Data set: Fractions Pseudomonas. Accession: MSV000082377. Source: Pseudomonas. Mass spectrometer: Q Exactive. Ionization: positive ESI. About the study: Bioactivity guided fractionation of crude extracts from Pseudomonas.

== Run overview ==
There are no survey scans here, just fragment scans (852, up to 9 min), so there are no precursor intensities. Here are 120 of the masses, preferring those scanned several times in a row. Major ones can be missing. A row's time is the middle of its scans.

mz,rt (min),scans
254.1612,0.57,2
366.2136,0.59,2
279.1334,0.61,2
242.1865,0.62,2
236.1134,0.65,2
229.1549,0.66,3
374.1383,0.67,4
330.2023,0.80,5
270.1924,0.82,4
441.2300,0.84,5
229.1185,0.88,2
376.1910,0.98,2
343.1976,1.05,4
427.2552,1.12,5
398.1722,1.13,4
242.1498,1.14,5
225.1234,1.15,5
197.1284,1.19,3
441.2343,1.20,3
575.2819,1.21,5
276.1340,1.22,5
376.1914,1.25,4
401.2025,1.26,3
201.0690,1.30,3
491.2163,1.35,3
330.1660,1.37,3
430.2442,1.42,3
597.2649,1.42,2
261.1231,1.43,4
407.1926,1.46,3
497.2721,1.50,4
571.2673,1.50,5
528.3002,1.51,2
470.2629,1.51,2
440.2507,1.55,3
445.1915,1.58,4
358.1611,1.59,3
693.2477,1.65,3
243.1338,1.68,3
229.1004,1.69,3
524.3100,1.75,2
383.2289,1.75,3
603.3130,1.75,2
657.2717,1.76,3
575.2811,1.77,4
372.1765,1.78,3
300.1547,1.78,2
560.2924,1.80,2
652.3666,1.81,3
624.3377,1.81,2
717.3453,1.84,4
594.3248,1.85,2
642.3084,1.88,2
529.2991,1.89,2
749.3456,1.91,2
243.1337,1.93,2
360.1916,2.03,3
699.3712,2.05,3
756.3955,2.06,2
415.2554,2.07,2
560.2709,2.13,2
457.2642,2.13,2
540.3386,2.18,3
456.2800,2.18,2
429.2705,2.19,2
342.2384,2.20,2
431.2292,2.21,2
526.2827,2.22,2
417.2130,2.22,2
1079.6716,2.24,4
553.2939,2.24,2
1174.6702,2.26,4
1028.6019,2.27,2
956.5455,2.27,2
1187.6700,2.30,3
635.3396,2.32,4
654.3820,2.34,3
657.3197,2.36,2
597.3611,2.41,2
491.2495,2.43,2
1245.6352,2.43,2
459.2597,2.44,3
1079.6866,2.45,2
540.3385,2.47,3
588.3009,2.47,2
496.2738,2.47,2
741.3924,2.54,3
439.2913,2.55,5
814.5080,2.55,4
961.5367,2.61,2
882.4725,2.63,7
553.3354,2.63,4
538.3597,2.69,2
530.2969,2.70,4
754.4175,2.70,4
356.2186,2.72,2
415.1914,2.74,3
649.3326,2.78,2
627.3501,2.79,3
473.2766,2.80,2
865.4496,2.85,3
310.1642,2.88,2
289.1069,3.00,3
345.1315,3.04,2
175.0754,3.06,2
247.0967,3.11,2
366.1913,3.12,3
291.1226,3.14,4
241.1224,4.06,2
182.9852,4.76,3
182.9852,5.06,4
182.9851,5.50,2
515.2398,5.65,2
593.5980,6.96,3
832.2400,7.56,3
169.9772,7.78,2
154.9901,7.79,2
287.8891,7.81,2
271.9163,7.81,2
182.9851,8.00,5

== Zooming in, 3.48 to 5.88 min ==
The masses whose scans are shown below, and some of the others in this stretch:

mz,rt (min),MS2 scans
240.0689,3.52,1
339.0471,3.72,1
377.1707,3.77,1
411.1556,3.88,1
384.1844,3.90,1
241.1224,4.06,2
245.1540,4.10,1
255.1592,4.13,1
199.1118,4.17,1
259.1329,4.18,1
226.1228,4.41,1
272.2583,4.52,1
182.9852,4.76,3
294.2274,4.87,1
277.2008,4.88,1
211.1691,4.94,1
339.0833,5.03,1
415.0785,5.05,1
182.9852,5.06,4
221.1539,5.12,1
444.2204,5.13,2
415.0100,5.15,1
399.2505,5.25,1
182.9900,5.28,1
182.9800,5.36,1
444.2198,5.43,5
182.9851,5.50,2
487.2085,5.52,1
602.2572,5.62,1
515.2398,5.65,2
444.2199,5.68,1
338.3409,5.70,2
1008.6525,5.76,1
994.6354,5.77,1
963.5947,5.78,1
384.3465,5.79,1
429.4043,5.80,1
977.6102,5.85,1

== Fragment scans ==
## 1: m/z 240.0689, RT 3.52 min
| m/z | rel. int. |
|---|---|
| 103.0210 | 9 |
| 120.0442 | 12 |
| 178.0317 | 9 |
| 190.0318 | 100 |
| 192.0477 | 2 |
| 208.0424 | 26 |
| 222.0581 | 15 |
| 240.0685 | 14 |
Likely formula C11H13NO3S ([M+H]+, ion C11H14NO3S+).
Ranked candidates for C11H13NO3S [M+H]+:
  COC(O)C1CSC(c2ccccc2O)=N1 (in silico), p=0.09
  COCC1(O)CSC(c2ccccc2O)=N1 (in silico), p=0.04
  COC1(CO)CSC(c2ccccc2O)=N1 (in silico), p=0.03
  COC1SC(c2ccccc2O)=NC1CO (in silico), p=0.03
  something else, p=0.81
Peak assignments:
  240.0685 C11H14NO3S+ precursor
  222.0581 C11H12NO2S+ (loss of H2O)
  208.0424 C10H10NO2S+ (loss of CH4O)
  190.0318 C10H8NOS+
  178.0317 C9H8NOS+ (loss of C2H6O2)
  120.0442 C7H6NO+
  103.0210 C4H7OS+

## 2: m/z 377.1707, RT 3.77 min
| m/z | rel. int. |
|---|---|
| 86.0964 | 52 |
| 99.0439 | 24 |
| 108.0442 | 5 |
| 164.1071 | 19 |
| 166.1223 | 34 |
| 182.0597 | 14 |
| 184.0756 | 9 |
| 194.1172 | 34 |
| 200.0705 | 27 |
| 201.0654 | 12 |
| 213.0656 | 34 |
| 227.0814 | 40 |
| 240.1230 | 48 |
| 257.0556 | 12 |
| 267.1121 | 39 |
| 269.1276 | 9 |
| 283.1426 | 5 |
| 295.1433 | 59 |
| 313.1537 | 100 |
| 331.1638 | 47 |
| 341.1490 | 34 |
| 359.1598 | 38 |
Likely formula C19H24N2O6 ([M+H]+, ion C19H25N2O6+).
Peak assignments:
  359.1598 C19H23N2O5+ (loss of H2O)
  341.1490 C19H21N2O4+ (loss of 2 H2O)
  331.1638 C18H23N2O4+ (loss of CH2O2)
  313.1537 C18H21N2O3+ (loss of CH2O2 + H2O)
  295.1433 C18H19N2O2+
  283.1426 C17H19N2O2+ (loss of C2H6O4)
  269.1276 C16H17N2O2+
  267.1121 C16H15N2O2+
  240.1230 C12H18NO4+
  227.0814 C13H11N2O2+
  213.0656 C12H9N2O2+
  201.0654 C11H9N2O2+
  200.0705 C12H10NO2+
  194.1172 C11H16NO2+
  184.0756 C12H10NO+
  182.0597 C12H8NO+
  166.1223 C10H16NO+
  164.1071 C10H14NO+
  108.0442 C6H6NO+
  99.0439 C5H7O2+
  86.0964 C5H12N+

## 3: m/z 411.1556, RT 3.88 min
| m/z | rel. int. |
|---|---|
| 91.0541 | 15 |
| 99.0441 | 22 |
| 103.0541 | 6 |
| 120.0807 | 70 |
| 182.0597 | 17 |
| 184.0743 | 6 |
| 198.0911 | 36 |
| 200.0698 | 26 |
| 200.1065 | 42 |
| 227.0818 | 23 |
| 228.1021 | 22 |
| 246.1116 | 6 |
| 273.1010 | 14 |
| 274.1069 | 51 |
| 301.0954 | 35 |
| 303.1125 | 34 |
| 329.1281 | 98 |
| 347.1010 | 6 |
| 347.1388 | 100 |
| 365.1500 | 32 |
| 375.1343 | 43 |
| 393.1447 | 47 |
Likely formula C22H22N2O6 ([M+H]+, ion C22H23N2O6+).
Peak assignments:
  393.1447 C22H21N2O5+ (loss of H2O)
  375.1343 C22H19N2O4+ (loss of 2 H2O)
  365.1500 C21H21N2O4+ (loss of CH2O2)
  347.1388 C21H19N2O3+ (loss of CH2O2 + H2O)
  347.1010 C20H15N2O4+
  329.1281 C21H17N2O2+
  303.1125 C19H15N2O2+
  301.0954 C19H13N2O2+
  274.1069 C15H16NO4+
  273.1010 C18H13N2O+
  246.1116 C14H16NO3+
  228.1021 C14H14NO2+
  227.0818 C13H11N2O2+
  200.1065 C13H14NO+
  200.0698 C12H10NO2+
  198.0911 C13H12NO+
  182.0597 C12H8NO+
  120.0807 C8H10N+
  103.0541 C8H7+
  99.0441 C5H7O2+
  91.0541 C7H7+

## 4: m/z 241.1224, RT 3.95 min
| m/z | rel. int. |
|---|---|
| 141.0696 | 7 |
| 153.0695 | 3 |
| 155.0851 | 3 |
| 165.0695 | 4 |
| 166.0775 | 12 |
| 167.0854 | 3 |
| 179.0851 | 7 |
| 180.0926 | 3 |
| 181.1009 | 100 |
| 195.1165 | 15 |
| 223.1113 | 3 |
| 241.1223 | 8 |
The ion is C16H17O2+.
Peak assignments:
  241.1223 C16H17O2+ precursor
  195.1165 C15H15+ (loss of CH2O2)
  181.1009 C14H13+ (loss of C2H4O2)
  179.0851 C14H11+ (loss of C2H6O2)
  166.0775 C13H10+•
  165.0695 C13H9+ (loss of C3H8O2)
  141.0696 C11H9+

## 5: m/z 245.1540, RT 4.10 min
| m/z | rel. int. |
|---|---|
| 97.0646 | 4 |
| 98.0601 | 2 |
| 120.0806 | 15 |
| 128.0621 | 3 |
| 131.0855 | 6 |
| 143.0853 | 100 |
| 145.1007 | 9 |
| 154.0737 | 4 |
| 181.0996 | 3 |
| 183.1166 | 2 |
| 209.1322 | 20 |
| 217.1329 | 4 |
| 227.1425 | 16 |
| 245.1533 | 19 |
Formula only (level 4): ion C16H21O2+; adduct uncertain.
Peak assignments:
  245.1533 C16H21O2+ precursor
  227.1425 C16H19O+ (loss of H2O)
  209.1322 C16H17+ (loss of 2 H2O)
  145.1007 C11H13+
  143.0853 C11H11+
  131.0855 C10H11+
  97.0646 C6H9O+

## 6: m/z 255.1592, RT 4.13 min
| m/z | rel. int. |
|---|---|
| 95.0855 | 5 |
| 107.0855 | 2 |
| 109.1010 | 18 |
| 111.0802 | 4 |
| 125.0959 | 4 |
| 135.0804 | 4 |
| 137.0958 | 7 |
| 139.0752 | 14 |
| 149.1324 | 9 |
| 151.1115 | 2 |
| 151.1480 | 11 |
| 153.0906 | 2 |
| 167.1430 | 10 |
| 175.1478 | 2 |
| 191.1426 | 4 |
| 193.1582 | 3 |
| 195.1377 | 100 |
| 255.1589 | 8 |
Likely formula C14H22O4 ([M+H]+, ion C14H23O4+).
Peak assignments:
  255.1589 C14H23O4+ precursor
  195.1377 C12H19O2+ (loss of C2H4O2)
  191.1426 C13H19O+ (loss of CH2O2 + H2O)
  167.1430 C11H19O+ (loss of C3H4O3)
  151.1480 C11H19+
  149.1324 C11H17+
  139.0752 C8H11O2+
  137.0958 C9H13O+
  125.0959 C8H13O+
  109.1010 C8H13+
  95.0855 C7H11+

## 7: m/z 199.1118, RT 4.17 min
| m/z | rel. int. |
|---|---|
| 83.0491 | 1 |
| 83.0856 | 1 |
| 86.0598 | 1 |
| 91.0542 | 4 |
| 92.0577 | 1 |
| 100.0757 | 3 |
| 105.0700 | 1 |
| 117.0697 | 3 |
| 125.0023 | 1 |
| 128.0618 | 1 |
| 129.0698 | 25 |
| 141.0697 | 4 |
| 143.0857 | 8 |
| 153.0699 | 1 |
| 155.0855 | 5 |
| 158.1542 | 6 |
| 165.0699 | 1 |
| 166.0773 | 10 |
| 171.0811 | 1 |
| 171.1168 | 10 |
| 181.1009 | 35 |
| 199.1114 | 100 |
The ion is C14H15O+.
Peak assignments:
  199.1114 C14H15O+ precursor
  181.1009 C14H13+ (loss of H2O)
  171.1168 C13H15+ (loss of CO)
  166.0773 C13H10+•
  165.0699 C13H9+
  155.0855 C12H11+ (loss of C2H4O)
  143.0857 C11H11+ (loss of C3H4O)
  141.0697 C11H9+ (loss of C3H6O)
  129.0698 C10H9+ (loss of C4H6O)
  117.0697 C9H9+ (loss of C5H6O)
  91.0542 C7H7+

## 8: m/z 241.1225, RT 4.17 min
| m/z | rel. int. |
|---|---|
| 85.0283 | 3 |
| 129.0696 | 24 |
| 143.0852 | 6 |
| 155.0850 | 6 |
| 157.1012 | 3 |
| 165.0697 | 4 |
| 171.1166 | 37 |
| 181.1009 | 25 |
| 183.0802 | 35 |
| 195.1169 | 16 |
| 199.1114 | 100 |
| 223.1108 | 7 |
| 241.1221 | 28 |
The ion is C16H17O2+.
Peak assignments:
  241.1221 C16H17O2+ precursor
  223.1108 C16H15O+ (loss of H2O)
  199.1114 C14H15O+ (loss of C2H2O)
  195.1169 C15H15+ (loss of CH2O2)
  183.0802 C13H11O+ (loss of C3H6O)
  181.1009 C14H13+ (loss of C2H4O2)
  171.1166 C13H15+ (loss of C3H2O2)
  165.0697 C13H9+ (loss of C3H8O2)
  155.0850 C12H11+ (loss of C4H6O2)
  143.0852 C11H11+ (loss of C5H6O2)
  129.0696 C10H9+

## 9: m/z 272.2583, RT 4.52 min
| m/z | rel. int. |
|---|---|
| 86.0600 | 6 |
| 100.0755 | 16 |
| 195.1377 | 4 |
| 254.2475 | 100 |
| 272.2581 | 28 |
Likely formula C16H33NO2 ([M+H]+, ion C16H34NO2+).
Ranked candidates for C16H33NO2 [M+H]+:
  CCCCCCCCCCCCN1CCOC(O)C1 (in silico), p=0.11
  something else, p=0.89
Peak assignments:
  272.2581 C16H34NO2+ precursor
  254.2475 C16H32NO+ (loss of H2O)
  100.0755 C5H10NO+
  86.0600 C4H8NO+

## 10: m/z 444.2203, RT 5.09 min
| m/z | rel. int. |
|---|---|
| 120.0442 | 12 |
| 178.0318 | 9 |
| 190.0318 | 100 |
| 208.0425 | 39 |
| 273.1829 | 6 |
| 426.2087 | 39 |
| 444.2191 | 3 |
Likely formula C25H33NO4S ([M+H]+, ion C25H34NO4S+).
Peak assignments:
  444.2191 C25H34NO4S+ precursor
  426.2087 C25H32NO3S+ (loss of H2O)
  208.0425 C10H10NO2S+
  190.0318 C10H8NOS+
  178.0318 C9H8NOS+
  120.0442 C7H6NO+

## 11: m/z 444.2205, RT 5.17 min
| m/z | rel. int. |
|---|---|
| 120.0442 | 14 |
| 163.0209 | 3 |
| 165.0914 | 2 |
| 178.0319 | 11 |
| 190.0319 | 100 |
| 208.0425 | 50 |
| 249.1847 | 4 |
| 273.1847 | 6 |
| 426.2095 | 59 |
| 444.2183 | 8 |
Likely formula C25H33NO4S ([M+H]+, ion C25H34NO4S+).
Peak assignments:
  444.2183 C25H34NO4S+ precursor
  426.2095 C25H32NO3S+ (loss of H2O)
  273.1847 C18H25O2+
  208.0425 C10H10NO2S+
  190.0319 C10H8NOS+
  178.0319 C9H8NOS+
  120.0442 C7H6NO+

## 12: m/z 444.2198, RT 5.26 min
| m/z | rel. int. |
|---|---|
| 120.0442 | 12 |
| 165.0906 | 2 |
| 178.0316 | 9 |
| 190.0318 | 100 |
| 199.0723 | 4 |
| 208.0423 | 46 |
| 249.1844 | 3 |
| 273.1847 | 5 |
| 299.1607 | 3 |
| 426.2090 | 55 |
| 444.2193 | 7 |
Likely formula C25H33NO4S ([M+H]+, ion C25H34NO4S+).
Peak assignments:
  444.2193 C25H34NO4S+ precursor
  426.2090 C25H32NO3S+ (loss of H2O)
  273.1847 C18H25O2+
  208.0423 C10H10NO2S+
  190.0318 C10H8NOS+
  178.0316 C9H8NOS+
  120.0442 C7H6NO+

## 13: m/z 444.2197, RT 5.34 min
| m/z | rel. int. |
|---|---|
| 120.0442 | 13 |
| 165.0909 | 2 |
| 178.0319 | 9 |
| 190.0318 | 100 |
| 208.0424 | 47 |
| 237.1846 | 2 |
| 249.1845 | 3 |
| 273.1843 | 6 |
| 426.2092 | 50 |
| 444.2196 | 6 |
Likely formula C25H33NO4S ([M+H]+, ion C25H34NO4S+).
Peak assignments:
  444.2196 C25H34NO4S+ precursor
  426.2092 C25H32NO3S+ (loss of H2O)
  273.1843 C18H25O2+
  208.0424 C10H10NO2S+
  190.0318 C10H8NOS+
  178.0319 C9H8NOS+
  120.0442 C7H6NO+

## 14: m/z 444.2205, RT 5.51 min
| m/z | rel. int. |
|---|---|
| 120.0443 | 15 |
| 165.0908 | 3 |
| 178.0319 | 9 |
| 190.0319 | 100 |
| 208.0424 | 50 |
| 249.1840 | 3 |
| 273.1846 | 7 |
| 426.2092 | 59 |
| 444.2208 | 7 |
Likely formula C25H33NO4S ([M+H]+, ion C25H34NO4S+).
Peak assignments:
  444.2208 C25H34NO4S+ precursor
  426.2092 C25H32NO3S+ (loss of H2O)
  273.1846 C18H25O2+
  208.0424 C10H10NO2S+
  190.0319 C10H8NOS+
  178.0319 C9H8NOS+
  120.0443 C7H6NO+

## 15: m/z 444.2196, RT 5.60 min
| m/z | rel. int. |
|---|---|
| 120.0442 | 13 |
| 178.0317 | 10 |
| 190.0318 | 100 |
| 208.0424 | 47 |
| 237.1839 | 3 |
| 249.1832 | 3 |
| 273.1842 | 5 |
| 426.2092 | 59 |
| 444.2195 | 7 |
Likely formula C25H33NO4S ([M+H]+, ion C25H34NO4S+).
Peak assignments:
  444.2195 C25H34NO4S+ precursor
  426.2092 C25H32NO3S+ (loss of H2O)
  273.1842 C18H25O2+
  208.0424 C10H10NO2S+
  190.0318 C10H8NOS+
  178.0317 C9H8NOS+
  120.0442 C7H6NO+

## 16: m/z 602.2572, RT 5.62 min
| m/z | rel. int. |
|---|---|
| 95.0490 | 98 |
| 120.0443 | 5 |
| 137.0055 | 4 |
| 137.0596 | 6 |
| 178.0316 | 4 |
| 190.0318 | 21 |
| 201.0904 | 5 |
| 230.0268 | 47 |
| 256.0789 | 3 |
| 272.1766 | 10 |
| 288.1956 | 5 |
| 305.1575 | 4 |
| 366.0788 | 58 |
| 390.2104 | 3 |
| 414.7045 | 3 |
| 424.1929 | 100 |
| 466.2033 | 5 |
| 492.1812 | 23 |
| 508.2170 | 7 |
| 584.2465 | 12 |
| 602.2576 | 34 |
Mass differences fit H2O to 584.2465. By mass alone: 95.0490 C6H7O+. Candidate ion formulas, none certain: C29H41NNaO11+ 0.49.

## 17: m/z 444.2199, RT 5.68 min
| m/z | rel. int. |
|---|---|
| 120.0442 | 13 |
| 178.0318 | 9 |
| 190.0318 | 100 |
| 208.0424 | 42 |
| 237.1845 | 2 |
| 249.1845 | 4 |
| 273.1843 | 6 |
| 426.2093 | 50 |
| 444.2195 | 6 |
Likely formula C25H33NO4S ([M+H]+, ion C25H34NO4S+).
Peak assignments:
  444.2195 C25H34NO4S+ precursor
  426.2093 C25H32NO3S+ (loss of H2O)
  273.1843 C18H25O2+
  208.0424 C10H10NO2S+
  190.0318 C10H8NOS+
  178.0318 C9H8NOS+
  120.0442 C7H6NO+

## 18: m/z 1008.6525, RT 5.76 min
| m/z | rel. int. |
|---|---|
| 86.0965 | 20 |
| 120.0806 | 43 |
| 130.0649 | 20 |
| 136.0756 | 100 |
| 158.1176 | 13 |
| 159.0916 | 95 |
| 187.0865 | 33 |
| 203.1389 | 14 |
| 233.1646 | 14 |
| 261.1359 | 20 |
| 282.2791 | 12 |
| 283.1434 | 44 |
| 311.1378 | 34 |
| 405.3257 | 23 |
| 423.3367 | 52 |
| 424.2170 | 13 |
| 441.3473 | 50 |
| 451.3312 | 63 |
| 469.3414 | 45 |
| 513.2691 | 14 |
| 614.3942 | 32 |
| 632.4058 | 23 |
By mass alone: 159.0916 C10H11N2+, 158.1176 C8H16NO2+, 136.0756 C8H10NO+, 130.0649 C9H8N+, 120.0806 C8H10N+, 86.0965 C5H12N+. Often a marker: 159.0916 (tryptophan immonium), 136.0756 (tyrosine immonium), 130.0649 (indole methylene); isomers are possible.

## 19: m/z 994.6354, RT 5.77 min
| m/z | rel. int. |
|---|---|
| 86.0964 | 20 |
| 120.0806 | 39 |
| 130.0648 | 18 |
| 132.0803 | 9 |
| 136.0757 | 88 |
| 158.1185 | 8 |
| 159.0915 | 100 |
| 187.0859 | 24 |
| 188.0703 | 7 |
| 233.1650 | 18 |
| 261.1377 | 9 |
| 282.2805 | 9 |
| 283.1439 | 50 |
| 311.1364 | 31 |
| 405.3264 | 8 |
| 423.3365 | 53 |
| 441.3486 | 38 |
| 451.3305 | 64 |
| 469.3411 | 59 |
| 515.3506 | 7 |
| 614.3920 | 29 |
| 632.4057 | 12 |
By mass alone: 159.0915 C10H11N2+, 136.0757 C8H10NO+, 132.0803 C9H10N+, 130.0648 C9H8N+, 120.0806 C8H10N+, 86.0964 C5H12N+. Often a marker: 159.0915 (tryptophan immonium), 136.0757 (tyrosine immonium), 130.0648 (indole methylene); isomers are possible.

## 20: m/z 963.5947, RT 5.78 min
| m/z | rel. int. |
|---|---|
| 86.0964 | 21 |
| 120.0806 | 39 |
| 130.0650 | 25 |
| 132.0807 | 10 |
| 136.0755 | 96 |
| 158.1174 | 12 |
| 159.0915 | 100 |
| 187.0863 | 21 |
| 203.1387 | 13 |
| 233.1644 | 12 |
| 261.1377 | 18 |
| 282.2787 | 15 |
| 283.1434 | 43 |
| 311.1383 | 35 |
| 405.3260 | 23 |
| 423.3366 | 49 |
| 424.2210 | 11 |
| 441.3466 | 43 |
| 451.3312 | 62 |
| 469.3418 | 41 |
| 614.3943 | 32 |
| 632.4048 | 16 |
By mass alone: 159.0915 C10H11N2+, 158.1174 C8H16NO2+, 136.0755 C8H10NO+, 132.0807 C9H10N+, 130.0650 C9H8N+, 120.0806 C8H10N+, 86.0964 C5H12N+. Often a marker: 159.0915 (tryptophan immonium), 136.0755 (tyrosine immonium), 130.0650 (indole methylene); isomers are possible.

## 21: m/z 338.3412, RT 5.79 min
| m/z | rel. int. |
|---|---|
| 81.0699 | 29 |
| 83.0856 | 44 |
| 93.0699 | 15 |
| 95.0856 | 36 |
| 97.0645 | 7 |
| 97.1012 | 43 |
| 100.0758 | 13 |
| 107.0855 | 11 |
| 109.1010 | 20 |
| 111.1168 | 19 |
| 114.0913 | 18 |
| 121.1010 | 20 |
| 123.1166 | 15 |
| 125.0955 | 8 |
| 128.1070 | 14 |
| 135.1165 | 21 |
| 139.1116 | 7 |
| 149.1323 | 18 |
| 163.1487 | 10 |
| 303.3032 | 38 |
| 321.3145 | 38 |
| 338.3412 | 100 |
The ion is C22H44NO+. Class: Fatty Acyls.
Peak assignments:
  338.3412 C22H44NO+ precursor
  321.3145 C22H41O+ (loss of NH3)
  303.3032 C22H39+ (loss of H2O + NH3)
  163.1487 C12H19+
  149.1323 C11H17+
  139.1116 C9H15O+
  135.1165 C10H15+
  128.1070 C7H14NO+
  125.0955 C8H13O+
  123.1166 C9H15+
  121.1010 C9H13+
  114.0913 C6H12NO+
  111.1168 C8H15+
  109.1010 C8H13+
  107.0855 C8H11+
  100.0758 C5H10NO+
  97.1012 C7H13+
  97.0645 C6H9O+
  95.0856 C7H11+
  93.0699 C7H9+
  83.0856 C6H11+
  81.0699 C6H9+

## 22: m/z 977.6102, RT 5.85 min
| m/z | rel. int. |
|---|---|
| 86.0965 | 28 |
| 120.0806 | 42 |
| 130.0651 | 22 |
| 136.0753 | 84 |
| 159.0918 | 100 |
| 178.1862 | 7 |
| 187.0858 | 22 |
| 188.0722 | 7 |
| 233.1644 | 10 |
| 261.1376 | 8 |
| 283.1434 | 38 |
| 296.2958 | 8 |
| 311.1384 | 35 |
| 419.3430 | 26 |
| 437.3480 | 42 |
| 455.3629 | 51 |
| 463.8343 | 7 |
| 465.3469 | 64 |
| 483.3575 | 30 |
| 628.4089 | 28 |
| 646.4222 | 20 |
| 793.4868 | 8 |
By mass alone: 159.0918 C10H11N2+, 130.0651 C9H8N+, 120.0806 C8H10N+, 86.0965 C5H12N+. Often a marker: 159.0918 (tryptophan immonium), 130.0651 (indole methylene), 120.0806 (phenylalanine immonium); isomers are possible.

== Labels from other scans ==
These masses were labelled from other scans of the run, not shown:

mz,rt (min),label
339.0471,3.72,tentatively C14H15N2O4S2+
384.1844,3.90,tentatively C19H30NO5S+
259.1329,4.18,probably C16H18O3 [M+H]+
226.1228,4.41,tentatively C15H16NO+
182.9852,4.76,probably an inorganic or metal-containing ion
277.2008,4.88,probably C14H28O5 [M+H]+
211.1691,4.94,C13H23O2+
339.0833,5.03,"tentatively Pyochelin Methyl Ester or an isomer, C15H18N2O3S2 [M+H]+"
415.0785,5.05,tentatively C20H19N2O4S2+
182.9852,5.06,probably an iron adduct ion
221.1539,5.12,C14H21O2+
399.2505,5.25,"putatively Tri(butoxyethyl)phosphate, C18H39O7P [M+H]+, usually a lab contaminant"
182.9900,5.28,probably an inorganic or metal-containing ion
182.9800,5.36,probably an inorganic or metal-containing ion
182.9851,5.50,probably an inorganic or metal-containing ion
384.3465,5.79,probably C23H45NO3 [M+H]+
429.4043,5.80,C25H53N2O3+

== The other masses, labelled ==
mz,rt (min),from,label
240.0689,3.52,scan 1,probably C11H13NO3S [M+H]+
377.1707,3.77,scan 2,probably C19H24N2O6 [M+H]+
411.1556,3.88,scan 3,probably C22H22N2O6 [M+H]+
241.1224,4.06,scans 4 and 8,C16H17O2+
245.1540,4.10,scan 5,C16H21O2+
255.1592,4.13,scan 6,probably C14H22O4 [M+H]+
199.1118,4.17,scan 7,C14H15O+
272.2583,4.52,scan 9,probably C16H33NO2 [M+H]+
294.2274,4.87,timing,probably [M+NH4]+ of the molecule that gives 277.2008 (C14H28O5)
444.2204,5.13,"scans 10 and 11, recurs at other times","probably C25H33NO4S [M+H]+ (perhaps background, or a peak's tail)"
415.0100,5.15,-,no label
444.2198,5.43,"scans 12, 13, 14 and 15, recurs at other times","probably C25H33NO4S [M+H]+ (perhaps background, or a peak's tail)"
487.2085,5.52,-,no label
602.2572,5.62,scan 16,no label
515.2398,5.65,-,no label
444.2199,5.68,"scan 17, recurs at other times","probably C25H33NO4S [M+H]+ (perhaps background, or a peak's tail)"
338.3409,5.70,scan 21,C22H44NO+
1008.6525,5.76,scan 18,no label
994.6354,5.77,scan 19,no label
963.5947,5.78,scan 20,no label
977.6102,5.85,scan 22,no label

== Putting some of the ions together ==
- At 4.88 min, 2 masses probably come from one molecule, C14H28O5: 277.2008 [M+H]+ and 294.2274 [M+NH4]+.